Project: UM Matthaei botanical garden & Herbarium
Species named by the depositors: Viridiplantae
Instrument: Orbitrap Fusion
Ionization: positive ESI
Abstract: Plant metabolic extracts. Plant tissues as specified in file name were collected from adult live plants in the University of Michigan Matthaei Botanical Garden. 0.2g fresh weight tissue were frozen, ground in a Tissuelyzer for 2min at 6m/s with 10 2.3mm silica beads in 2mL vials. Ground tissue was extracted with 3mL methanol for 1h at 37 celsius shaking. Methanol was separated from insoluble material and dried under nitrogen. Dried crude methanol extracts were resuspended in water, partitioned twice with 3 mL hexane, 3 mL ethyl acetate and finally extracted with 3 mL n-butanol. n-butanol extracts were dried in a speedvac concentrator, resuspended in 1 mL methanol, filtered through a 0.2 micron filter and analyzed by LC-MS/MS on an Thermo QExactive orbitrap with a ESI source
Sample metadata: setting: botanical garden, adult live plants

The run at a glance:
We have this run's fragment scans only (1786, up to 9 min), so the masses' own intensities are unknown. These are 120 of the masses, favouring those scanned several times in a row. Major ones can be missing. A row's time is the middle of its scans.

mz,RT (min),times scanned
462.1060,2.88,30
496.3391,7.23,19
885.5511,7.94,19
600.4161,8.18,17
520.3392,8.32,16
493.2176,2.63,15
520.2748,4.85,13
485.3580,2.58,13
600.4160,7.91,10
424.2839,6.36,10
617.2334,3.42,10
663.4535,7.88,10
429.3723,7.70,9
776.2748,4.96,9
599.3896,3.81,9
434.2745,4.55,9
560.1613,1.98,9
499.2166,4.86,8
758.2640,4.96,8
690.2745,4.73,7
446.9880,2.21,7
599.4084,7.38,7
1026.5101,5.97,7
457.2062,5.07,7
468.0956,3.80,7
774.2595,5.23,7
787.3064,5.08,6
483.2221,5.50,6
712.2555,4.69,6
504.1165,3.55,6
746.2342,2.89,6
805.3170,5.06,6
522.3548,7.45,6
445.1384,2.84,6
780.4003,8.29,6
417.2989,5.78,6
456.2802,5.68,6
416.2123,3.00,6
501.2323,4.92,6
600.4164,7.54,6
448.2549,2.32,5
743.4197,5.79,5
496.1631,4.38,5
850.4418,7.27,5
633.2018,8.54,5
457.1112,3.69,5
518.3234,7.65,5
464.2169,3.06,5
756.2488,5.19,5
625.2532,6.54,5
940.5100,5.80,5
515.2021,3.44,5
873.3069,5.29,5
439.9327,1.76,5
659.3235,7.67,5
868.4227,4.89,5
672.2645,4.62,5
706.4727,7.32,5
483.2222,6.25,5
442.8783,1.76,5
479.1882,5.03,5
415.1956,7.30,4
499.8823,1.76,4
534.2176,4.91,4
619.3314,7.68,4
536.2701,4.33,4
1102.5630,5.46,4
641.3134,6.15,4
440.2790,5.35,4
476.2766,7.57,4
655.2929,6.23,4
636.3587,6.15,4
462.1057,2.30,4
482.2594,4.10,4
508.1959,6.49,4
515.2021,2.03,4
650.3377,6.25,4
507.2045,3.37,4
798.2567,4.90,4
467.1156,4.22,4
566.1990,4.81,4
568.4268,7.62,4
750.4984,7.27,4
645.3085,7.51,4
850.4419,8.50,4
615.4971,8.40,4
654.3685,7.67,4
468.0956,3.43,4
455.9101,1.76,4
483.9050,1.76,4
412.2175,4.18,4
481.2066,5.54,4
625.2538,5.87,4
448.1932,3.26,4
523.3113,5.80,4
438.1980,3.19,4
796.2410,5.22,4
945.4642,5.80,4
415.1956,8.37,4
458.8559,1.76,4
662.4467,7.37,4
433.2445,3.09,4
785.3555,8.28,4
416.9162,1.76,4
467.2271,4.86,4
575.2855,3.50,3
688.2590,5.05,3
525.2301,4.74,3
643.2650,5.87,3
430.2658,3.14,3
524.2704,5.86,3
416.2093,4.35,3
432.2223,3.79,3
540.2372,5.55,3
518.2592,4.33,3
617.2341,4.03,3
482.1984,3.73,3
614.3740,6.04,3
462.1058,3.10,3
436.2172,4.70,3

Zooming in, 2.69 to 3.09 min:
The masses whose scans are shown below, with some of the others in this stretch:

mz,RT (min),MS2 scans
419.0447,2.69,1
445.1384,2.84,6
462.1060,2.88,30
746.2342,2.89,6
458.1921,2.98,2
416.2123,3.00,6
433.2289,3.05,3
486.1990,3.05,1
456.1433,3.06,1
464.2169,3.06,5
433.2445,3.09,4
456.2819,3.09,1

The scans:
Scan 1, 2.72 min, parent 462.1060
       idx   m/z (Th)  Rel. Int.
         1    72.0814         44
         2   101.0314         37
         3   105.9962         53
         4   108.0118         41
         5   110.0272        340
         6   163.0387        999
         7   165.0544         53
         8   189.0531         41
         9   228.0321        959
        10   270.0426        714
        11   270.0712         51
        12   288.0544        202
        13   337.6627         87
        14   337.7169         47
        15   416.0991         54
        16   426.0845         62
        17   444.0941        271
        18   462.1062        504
Ion C18H24NO11S+, likely [M+H]+ of C18H23NO11S; structure open. (p = 0.94).
Assigned peaks: 462.1062: C18H24NO11S+ precursor; 426.0845: C18H20NO9S+ (loss of 2 H2O); 288.0544: C11H14NO6S+ (loss of C7H10O5); 270.0426: C11H12NO5S+ (loss of C7H12O6); 228.0321: C9H10NO4S+; 165.0544: C9H9O3+; 163.0387: C9H7O3+; 110.0272: C2H8NO2S+; 108.0118: C2H6NO2S+; 105.9962: C2H4NO2S+; 72.0814: C4H10N+

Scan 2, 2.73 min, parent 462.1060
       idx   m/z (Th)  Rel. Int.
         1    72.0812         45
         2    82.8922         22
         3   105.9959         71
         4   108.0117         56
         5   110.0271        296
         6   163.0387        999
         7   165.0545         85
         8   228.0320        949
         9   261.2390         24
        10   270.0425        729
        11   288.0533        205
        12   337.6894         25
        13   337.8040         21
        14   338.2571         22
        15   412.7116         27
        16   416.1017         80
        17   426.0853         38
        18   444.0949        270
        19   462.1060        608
Ion C18H24NO11S+, likely [M+H]+ of C18H23NO11S; structure open. (p = 0.94).
Assigned peaks: 462.1060: C18H24NO11S+ precursor; 444.0949: C18H22NO10S+ (loss of H2O); 416.1017: C17H22NO9S+ (loss of CH2O2); 288.0533: C11H14NO6S+ (loss of C7H10O5); 270.0425: C11H12NO5S+ (loss of C7H12O6); 228.0320: C9H10NO4S+; 165.0545: C9H9O3+; 163.0387: C9H7O3+; 110.0271: C2H8NO2S+; 108.0117: C2H6NO2S+; 105.9959: C2H4NO2S+; 72.0812: C4H10N+

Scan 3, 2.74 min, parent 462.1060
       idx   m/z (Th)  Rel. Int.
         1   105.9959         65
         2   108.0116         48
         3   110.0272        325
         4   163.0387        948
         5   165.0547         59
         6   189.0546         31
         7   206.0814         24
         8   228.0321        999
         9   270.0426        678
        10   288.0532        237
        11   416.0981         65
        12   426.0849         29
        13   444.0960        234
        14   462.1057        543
The ion is C18H24NO11S+. (p = 0.96).
Assigned peaks: 462.1057: C18H24NO11S+ precursor; 444.0960: C18H22NO10S+ (loss of H2O); 288.0532: C11H14NO6S+ (loss of C7H10O5); 270.0426: C11H12NO5S+ (loss of C7H12O6); 228.0321: C9H10NO4S+; 165.0547: C9H9O3+; 163.0387: C9H7O3+; 110.0272: C2H8NO2S+; 108.0116: C2H6NO2S+; 105.9959: C2H4NO2S+

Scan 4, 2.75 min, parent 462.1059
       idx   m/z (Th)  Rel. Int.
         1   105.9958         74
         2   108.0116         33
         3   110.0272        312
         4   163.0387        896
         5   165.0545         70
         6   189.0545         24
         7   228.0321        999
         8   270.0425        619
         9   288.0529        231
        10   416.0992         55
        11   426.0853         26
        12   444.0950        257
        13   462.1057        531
The ion is C18H24NO11S+. (p = 0.96).
Assigned peaks: 462.1057: C18H24NO11S+ precursor; 444.0950: C18H22NO10S+ (loss of H2O); 288.0529: C11H14NO6S+ (loss of C7H10O5); 270.0425: C11H12NO5S+ (loss of C7H12O6); 228.0321: C9H10NO4S+; 165.0545: C9H9O3+; 163.0387: C9H7O3+; 110.0272: C2H8NO2S+; 105.9958: C2H4NO2S+

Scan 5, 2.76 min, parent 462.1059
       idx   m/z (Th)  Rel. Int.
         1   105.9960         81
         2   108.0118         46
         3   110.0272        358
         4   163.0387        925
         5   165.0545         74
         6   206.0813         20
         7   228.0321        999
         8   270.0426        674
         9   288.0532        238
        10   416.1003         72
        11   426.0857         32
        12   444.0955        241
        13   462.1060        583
The ion is C18H24NO11S+. (p = 0.96).
Assigned peaks: 462.1060: C18H24NO11S+ precursor; 444.0955: C18H22NO10S+ (loss of H2O); 416.1003: C17H22NO9S+ (loss of CH2O2); 288.0532: C11H14NO6S+ (loss of C7H10O5); 270.0426: C11H12NO5S+ (loss of C7H12O6); 228.0321: C9H10NO4S+; 165.0545: C9H9O3+; 163.0387: C9H7O3+; 110.0272: C2H8NO2S+; 108.0118: C2H6NO2S+; 105.9960: C2H4NO2S+

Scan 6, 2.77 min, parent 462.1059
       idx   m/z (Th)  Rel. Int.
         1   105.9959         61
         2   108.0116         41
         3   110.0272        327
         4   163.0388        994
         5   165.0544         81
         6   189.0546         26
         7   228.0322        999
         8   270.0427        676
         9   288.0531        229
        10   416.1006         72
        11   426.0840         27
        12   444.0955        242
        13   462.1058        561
The ion is C18H24NO11S+. (p = 0.96).
Assigned peaks: 462.1058: C18H24NO11S+ precursor; 444.0955: C18H22NO10S+ (loss of H2O); 416.1006: C17H22NO9S+ (loss of CH2O2); 288.0531: C11H14NO6S+ (loss of C7H10O5); 270.0427: C11H12NO5S+ (loss of C7H12O6); 228.0322: C9H10NO4S+; 165.0544: C9H9O3+; 163.0388: C9H7O3+; 110.0272: C2H8NO2S+; 108.0116: C2H6NO2S+; 105.9959: C2H4NO2S+

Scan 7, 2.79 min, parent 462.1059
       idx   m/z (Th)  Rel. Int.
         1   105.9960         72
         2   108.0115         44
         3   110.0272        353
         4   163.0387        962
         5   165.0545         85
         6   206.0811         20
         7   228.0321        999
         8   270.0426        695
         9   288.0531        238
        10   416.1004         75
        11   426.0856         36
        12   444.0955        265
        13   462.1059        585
The ion is C18H24NO11S+. (p = 0.96).
Assigned peaks: 462.1059: C18H24NO11S+ precursor; 444.0955: C18H22NO10S+ (loss of H2O); 416.1004: C17H22NO9S+ (loss of CH2O2); 288.0531: C11H14NO6S+ (loss of C7H10O5); 270.0426: C11H12NO5S+ (loss of C7H12O6); 228.0321: C9H10NO4S+; 165.0545: C9H9O3+; 163.0387: C9H7O3+; 110.0272: C2H8NO2S+; 108.0115: C2H6NO2S+; 105.9960: C2H4NO2S+

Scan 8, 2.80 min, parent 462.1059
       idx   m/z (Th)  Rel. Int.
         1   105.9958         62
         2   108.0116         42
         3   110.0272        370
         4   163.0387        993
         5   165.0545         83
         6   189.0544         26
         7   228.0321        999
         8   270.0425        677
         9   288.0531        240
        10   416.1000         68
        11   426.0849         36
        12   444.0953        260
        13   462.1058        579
The ion is C18H24NO11S+. (p = 0.96).
Assigned peaks: 462.1058: C18H24NO11S+ precursor; 444.0953: C18H22NO10S+ (loss of H2O); 416.1000: C17H22NO9S+ (loss of CH2O2); 288.0531: C11H14NO6S+ (loss of C7H10O5); 270.0425: C11H12NO5S+ (loss of C7H12O6); 228.0321: C9H10NO4S+; 165.0545: C9H9O3+; 163.0387: C9H7O3+; 110.0272: C2H8NO2S+; 108.0116: C2H6NO2S+; 105.9958: C2H4NO2S+

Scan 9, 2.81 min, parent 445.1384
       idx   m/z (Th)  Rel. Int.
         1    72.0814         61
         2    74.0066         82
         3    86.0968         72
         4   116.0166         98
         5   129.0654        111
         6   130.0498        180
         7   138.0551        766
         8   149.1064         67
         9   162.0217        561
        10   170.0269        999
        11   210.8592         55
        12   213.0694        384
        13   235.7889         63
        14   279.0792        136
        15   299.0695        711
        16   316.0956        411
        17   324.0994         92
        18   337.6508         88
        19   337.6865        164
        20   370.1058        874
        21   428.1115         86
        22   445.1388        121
Ion C17H25N4O8S+, likely [M+H]+ of C17H24N4O8S; structure open. (p = 0.97). Likely class: Carboxylic acids and derivatives.
Assigned peaks: 445.1388: C17H25N4O8S+ precursor; 428.1115: C17H22N3O8S+ (loss of NH3); 370.1058: C15H20N3O6S+ (loss of C2H5NO2); 316.0956: C12H18N3O5S+ (loss of C5H7NO3); 299.0695: C12H15N2O5S+ (loss of C5H10N2O3); 279.0792: C13H15N2O3S+ (loss of C4H10N2O5); 170.0269: C7H8NO2S+; 162.0217: C5H8NO3S+; 149.1064: C9H13N2+; 138.0551: C7H8NO2+; 130.0498: C5H8NO3+; 129.0654: C5H9N2O2+; 116.0166: C4H6NOS+; 86.0968: C5H12N+; 74.0066: C2H4NS+; 72.0814: C4H10N+
Chance of each structure for C17H24N4O8S [M+H]+: 0.15 NC(CCC(=O)NC(CSCCCN1C(=O)C=CC1=O)C(=O)NCC(=O)O)C(=O)O (in silico); 0.03 CC1=CC(=O)N(CCSCC(NC(=O)CCC(N)C(=O)O)C(=O)NCC(=O)O)C1=O (in silico); 0.82 not listed

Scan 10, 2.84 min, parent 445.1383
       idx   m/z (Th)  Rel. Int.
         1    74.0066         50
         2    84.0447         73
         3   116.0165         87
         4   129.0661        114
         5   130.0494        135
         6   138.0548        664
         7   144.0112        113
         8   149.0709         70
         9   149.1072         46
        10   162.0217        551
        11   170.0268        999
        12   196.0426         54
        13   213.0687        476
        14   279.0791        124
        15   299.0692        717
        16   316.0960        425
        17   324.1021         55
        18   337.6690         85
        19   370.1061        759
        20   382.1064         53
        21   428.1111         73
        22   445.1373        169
Ion C17H25N4O8S+, likely [M+H]+ of C17H24N4O8S; structure open. (p = 0.97). Likely class: Carboxylic acids and derivatives.
Assigned peaks: 445.1373: C17H25N4O8S+ precursor; 428.1111: C17H22N3O8S+ (loss of NH3); 382.1064: C16H20N3O6S+ (loss of CH5NO2); 370.1061: C15H20N3O6S+ (loss of C2H5NO2); 324.1021: C14H18N3O4S+ (loss of C3H7NO4); 316.0960: C12H18N3O5S+ (loss of C5H7NO3); 299.0692: C12H15N2O5S+ (loss of C5H10N2O3); 279.0791: C13H15N2O3S+ (loss of C4H10N2O5); 213.0687: C9H13N2O2S+; 196.0426: C9H10NO2S+; 170.0268: C7H8NO2S+; 162.0217: C5H8NO3S+; 149.1072: C9H13N2+; 149.0709: C8H9N2O+; 144.0112: C5H6NO2S+; 138.0548: C7H8NO2+; 130.0494: C5H8NO3+; 129.0661: C5H9N2O2+; 116.0165: C4H6NOS+; 84.0447: C4H6NO+; 74.0066: C2H4NS+
Chance of each structure for C17H24N4O8S [M+H]+: 0.15 NC(CCC(=O)NC(CSCCCN1C(=O)C=CC1=O)C(=O)NCC(=O)O)C(=O)O (in silico); 0.03 CC1=CC(=O)N(CCSCC(NC(=O)CCC(N)C(=O)O)C(=O)NCC(=O)O)C1=O (in silico); 0.82 not listed

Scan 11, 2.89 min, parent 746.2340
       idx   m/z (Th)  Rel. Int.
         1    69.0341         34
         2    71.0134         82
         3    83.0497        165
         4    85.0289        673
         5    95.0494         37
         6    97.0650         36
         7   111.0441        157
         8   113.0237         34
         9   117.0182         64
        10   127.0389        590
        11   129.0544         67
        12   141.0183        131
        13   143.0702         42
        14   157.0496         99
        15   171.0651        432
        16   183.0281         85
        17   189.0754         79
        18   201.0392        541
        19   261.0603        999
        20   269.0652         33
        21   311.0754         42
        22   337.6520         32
Ion C28H44NO22+, likely [M+NH4]+ of C28H40O22; structure open. (p = 0.84).
Assigned peaks: 311.0754: C14H15O8+; 261.0603: C10H13O8+; 201.0392: C8H9O6+; 189.0754: C8H13O5+; 183.0281: C8H7O5+; 171.0651: C8H11O4+; 157.0496: C7H9O4+; 143.0702: C7H11O3+; 141.0183: C6H5O4+; 129.0544: C6H9O3+; 127.0389: C6H7O3+; 117.0182: C4H5O4+; 111.0441: C6H7O2+; 85.0289: C4H5O2+; 83.0497: C5H7O+; 71.0134: C3H3O2+

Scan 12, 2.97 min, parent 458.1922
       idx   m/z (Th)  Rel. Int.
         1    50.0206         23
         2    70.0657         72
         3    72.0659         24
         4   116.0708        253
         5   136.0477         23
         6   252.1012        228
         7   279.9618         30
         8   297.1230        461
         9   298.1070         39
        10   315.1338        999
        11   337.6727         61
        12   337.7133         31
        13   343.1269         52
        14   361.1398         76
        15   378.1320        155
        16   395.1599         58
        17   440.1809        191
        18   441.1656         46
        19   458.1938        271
Ion C23H28N3O7+, likely [M+H]+ of C23H27N3O7; structure open. (p = 0.94).
Assigned peaks: 458.1938: C23H28N3O7+ precursor; 441.1656: C23H25N2O7+ (loss of NH3); 440.1809: C23H26N3O6+ (loss of H2O); 395.1599: C22H23N2O5+ (loss of CH5NO2); 361.1398: C18H21N2O6+ (loss of C5H7NO); 315.1338: C17H19N2O4+ (loss of C6H9NO3); 297.1230: C17H17N2O3+ (loss of C6H11NO4); 252.1012: C16H14NO2+; 116.0708: C5H10NO2+; 70.0657: C4H8N+
Chance of each structure for C23H27N3O7 [M+H]+: 0.15 NC(Cc1ccc(O)c(-c2cc(CC(N)C(=O)N3CCCC3C(=O)O)ccc2O)c1)C(=O)O (in silico); 0.85 not listed

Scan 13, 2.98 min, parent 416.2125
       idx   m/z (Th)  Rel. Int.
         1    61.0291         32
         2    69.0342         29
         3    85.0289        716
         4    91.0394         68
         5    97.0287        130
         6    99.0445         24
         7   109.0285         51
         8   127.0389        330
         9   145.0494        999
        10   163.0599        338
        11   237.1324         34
Tentatively CCCCOC1OC(CO)C(OC2OC(CO)C(O)C(O)C2O)C(O)C1O or a related isomer (C16H30O11, [M+NH4]+). (p = 0.52).
Assigned peaks: 163.0599: C6H11O5+; 145.0494: C6H9O4+; 127.0389: C6H7O3+; 109.0285: C6H5O2+; 97.0287: C5H5O2+; 91.0394: C3H7O3+; 85.0289: C4H5O2+
Chance of each structure for C16H30O11 [M+NH4]+: 0.34 CCCCOC1OC(CO)C(OC2OC(CO)C(O)C(O)C2O)C(O)C1O; 0.66 not listed

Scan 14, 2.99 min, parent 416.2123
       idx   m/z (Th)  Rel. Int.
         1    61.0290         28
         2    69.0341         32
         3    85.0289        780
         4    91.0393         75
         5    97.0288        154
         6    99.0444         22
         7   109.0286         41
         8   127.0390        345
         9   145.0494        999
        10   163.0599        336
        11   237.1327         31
Tentatively CCCCOC1OC(CO)C(OC2OC(CO)C(O)C(O)C2O)C(O)C1O or a related isomer (C16H30O11, [M+NH4]+). (p = 0.52).
Assigned peaks: 163.0599: C6H11O5+; 145.0494: C6H9O4+; 127.0390: C6H7O3+; 109.0286: C6H5O2+; 97.0288: C5H5O2+; 91.0393: C3H7O3+; 85.0289: C4H5O2+
Chance of each structure for C16H30O11 [M+NH4]+: 0.34 CCCCOC1OC(CO)C(OC2OC(CO)C(O)C(O)C2O)C(O)C1O; 0.66 not listed

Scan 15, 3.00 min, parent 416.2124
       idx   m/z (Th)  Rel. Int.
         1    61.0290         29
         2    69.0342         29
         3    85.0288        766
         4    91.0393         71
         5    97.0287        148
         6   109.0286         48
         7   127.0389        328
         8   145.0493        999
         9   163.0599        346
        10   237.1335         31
Tentatively CCCCOC1OC(CO)C(OC2OC(CO)C(O)C(O)C2O)C(O)C1O or a related isomer (C16H30O11, [M+NH4]+). (p = 0.52).
Assigned peaks: 163.0599: C6H11O5+; 145.0493: C6H9O4+; 127.0389: C6H7O3+; 109.0286: C6H5O2+; 97.0287: C5H5O2+; 91.0393: C3H7O3+; 85.0288: C4H5O2+
Chance of each structure for C16H30O11 [M+NH4]+: 0.34 CCCCOC1OC(CO)C(OC2OC(CO)C(O)C(O)C2O)C(O)C1O; 0.66 not listed

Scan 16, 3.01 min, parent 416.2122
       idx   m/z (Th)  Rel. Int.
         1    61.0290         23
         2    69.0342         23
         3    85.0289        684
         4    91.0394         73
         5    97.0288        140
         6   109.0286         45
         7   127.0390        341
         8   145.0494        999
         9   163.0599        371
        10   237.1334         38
Tentatively CCCCOC1OC(CO)C(OC2OC(CO)C(O)C(O)C2O)C(O)C1O or a related isomer (C16H30O11, [M+NH4]+). (p = 0.52).
Assigned peaks: 163.0599: C6H11O5+; 145.0494: C6H9O4+; 127.0390: C6H7O3+; 109.0286: C6H5O2+; 97.0288: C5H5O2+; 91.0394: C3H7O3+; 85.0289: C4H5O2+
Chance of each structure for C16H30O11 [M+NH4]+: 0.34 CCCCOC1OC(CO)C(OC2OC(CO)C(O)C(O)C2O)C(O)C1O; 0.66 not listed

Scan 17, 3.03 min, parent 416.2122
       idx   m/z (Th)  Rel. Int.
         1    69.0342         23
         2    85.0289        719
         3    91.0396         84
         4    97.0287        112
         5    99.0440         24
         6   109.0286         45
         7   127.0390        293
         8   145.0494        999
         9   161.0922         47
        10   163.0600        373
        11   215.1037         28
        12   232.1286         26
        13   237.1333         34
Tentatively CCCCOC1OC(CO)C(OC2OC(CO)C(O)C(O)C2O)C(O)C1O or a related isomer (C16H30O11, [M+NH4]+). (p = 0.52).
Assigned peaks: 163.0600: C6H11O5+; 145.0494: C6H9O4+; 127.0390: C6H7O3+; 109.0286: C6H5O2+; 97.0287: C5H5O2+; 91.0396: C3H7O3+; 85.0289: C4H5O2+
Chance of each structure for C16H30O11 [M+NH4]+: 0.34 CCCCOC1OC(CO)C(OC2OC(CO)C(O)C(O)C2O)C(O)C1O; 0.66 not listed

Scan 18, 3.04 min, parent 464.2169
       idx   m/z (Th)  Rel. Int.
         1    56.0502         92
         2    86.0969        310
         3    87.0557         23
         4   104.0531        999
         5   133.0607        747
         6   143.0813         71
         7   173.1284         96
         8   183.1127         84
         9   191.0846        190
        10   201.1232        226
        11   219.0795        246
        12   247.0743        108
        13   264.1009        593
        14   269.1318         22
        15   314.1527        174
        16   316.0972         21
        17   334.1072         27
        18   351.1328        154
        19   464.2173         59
Ion C18H34N5O7S+, likely [M+H]+ of C18H33N5O7S; structure open. (p = 1.00).
Assigned peaks: 464.2173: C18H34N5O7S+ precursor; 351.1328: C12H23N4O6S+ (loss of C6H11NO); 314.1527: C14H24N3O3S+ (loss of C4H10N2O4); 264.1009: C9H18N3O4S+; 201.1232: C9H17N2O3+; 183.1127: C9H15N2O2+; 173.1284: C8H17N2O2+; 143.0813: C6H11N2O2+; 133.0607: C4H9N2O3+; 104.0531: C4H10NS+; 86.0969: C5H12N+; 56.0502: C3H6N+
Chance of each structure for C18H33N5O7S [M+H]+: 0.13 CCC(C)C(N)C(=O)NC(CO)C(=O)NC(CCSC)C(=O)NC(CC(N)=O)C(=O)O (in silico); 0.87 not listed

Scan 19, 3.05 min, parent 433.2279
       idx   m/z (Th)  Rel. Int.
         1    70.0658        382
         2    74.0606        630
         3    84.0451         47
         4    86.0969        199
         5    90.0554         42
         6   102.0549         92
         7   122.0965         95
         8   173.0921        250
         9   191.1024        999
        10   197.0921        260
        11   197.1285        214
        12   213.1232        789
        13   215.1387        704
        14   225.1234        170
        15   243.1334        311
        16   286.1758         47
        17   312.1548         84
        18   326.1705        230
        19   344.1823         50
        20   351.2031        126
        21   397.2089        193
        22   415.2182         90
Ion C18H33N4O8+, likely [M+H]+ of C18H32N4O8; structure open. (p = 0.95).
Assigned peaks: 415.2182: C18H31N4O7+ (loss of H2O); 397.2089: C18H29N4O6+ (loss of 2 H2O); 351.2031: C17H27N4O4+; 344.1823: C15H26N3O6+ (loss of C3H7NO2); 326.1705: C15H24N3O5+ (loss of C3H9NO3); 312.1548: C14H22N3O5+ (loss of C4H11NO3); 286.1758: C13H24N3O4+ (loss of C5H9NO4); 243.1334: C11H19N2O4+ (loss of C7H14N2O4); 225.1234: C11H17N2O3+; 215.1387: C10H19N2O3+; 213.1232: C10H17N2O3+; 197.1285: C10H17N2O2+; 197.0921: C9H13N2O3+; 191.1024: C7H15N2O4+; 173.0921: C7H13N2O3+; 122.0965: C8H12N+; 102.0549: C4H8NO2+; 90.0554: C3H8NO2+; 86.0969: C5H12N+; 84.0451: C4H6NO+; 74.0606: C3H8NO+; 70.0658: C4H8N+

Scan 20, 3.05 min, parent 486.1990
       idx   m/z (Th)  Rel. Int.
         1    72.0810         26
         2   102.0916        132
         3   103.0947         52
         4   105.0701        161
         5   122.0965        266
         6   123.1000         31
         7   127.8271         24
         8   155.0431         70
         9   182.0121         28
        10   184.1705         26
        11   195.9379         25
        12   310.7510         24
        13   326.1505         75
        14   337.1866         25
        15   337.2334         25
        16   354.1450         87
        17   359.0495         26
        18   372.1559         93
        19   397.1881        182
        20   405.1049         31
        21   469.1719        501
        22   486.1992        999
Comes out with scan 18, and the two masses fit one molecule, C18H33N5O7S, as [M+H]+ there and [M+Na]+ here. That would make the ion C18H33N5NaO7S+.
Assigned peaks: 486.1992: C18H33N5NaO7S+ precursor; 469.1719: C18H30N4NaO7S+ (loss of NH3); 397.1881: C16H30N4NaO4S+ (loss of C2H3NO3); 337.2334: C15H33N2O6+ (loss of C3N3NaOS); 337.1866: C16H25N4O4+; 326.1505: C13H25N3NaO3S+ (loss of C5H8N2O4); 184.1705: C11H22NO+; 182.0121: C4H8NO5S+; 155.0431: C4H8N2NaO3+; 122.0965: C8H12N+; 105.0701: C8H9+; 102.0916: C5H12NO+; 72.0810: C4H10N+

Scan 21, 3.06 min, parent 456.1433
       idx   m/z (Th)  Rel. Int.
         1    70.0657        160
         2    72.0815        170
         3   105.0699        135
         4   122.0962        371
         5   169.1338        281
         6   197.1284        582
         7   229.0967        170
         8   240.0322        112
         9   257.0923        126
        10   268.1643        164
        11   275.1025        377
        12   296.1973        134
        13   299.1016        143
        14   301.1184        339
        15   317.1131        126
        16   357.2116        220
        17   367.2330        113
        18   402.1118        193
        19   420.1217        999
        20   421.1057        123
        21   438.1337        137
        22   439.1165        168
Precursor loses NH3 to 439.1165, H2O to 438.1337, 2 H2O to 420.1217, 3 H2O to 402.1118. Tentative formulas, best first: C19H26N3O8S+ 0.84. If right, neutral C19H25N3O8S, [M+H]+. Assuming C19H26N3O8S+: assigned product ions: 439.1165 C19H23N2O8S+, 438.1337 C19H24N3O7S+, 421.1057 C19H21N2O7S+, 420.1217 C19H22N3O6S+, 402.1118 C19H20N3O5S+, 317.1131 C16H17N2O5+, 301.1184 C16H17N2O4+, 299.1016 C16H15N2O4+, 275.1025 C14H15N2O4+, 257.0923 C14H13N2O3+, 240.0322 C10H10NO4S+, 229.0967 C13H13N2O2+, 197.1284 C10H17N2O2+, 169.1338 C9H17N2O+, 122.0962 C8H12N+, 105.0699 C8H9+, 72.0815 C4H10N+, 70.0657 C4H8N+.

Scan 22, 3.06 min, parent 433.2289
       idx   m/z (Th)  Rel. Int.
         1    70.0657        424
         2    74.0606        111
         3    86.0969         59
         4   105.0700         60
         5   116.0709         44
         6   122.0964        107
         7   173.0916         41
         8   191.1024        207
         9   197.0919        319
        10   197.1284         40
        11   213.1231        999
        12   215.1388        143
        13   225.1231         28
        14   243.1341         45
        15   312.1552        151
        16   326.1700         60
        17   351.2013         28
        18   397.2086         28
Tentative composition C18H33N4O8+. This ion alone may not settle the call. (p = 0.62).
Assigned peaks: 326.1700: C15H24N3O5+ (loss of C3H9NO3); 312.1552: C14H22N3O5+ (loss of C4H11NO3); 243.1341: C11H19N2O4+ (loss of C7H14N2O4); 215.1388: C10H19N2O3+; 213.1231: C10H17N2O3+; 197.0919: C9H13N2O3+; 191.1024: C7H15N2O4+; 173.0916: C7H13N2O3+; 122.0964: C8H12N+; 116.0709: C5H10NO2+; 105.0700: C8H9+; 86.0969: C5H12N+; 74.0606: C3H8NO+; 70.0657: C4H8N+

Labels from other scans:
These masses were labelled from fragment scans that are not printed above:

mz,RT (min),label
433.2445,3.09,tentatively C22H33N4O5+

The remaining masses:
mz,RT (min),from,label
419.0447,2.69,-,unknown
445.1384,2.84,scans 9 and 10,probably C17H24N4O8S [M+H]+
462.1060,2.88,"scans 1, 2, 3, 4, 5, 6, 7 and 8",probably C18H23NO11S [M+H]+
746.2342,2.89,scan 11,probably C28H40O22 [M+NH4]+
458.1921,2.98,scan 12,probably C23H27N3O7 [M+H]+
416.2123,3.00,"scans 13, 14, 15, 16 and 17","tentatively CCCCOC1OC(CO)C(OC2OC(CO)C(O)C(O)C2O)C(O)C1O or an isomer, C16H30O11 [M+NH4]+"
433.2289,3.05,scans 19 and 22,probably C18H32N4O8 [M+H]+
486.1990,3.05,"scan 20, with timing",probably [M+Na]+ of the molecule that gives 464.2169 (C18H33N5O7S)
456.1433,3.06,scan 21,unknown
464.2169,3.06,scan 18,probably C18H33N5O7S [M+H]+
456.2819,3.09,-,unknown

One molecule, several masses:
- At 3.06 min, 2 masses probably come from one molecule, C18H33N5O7S: 464.2169 [M+H]+ and 486.1990 [M+Na]+.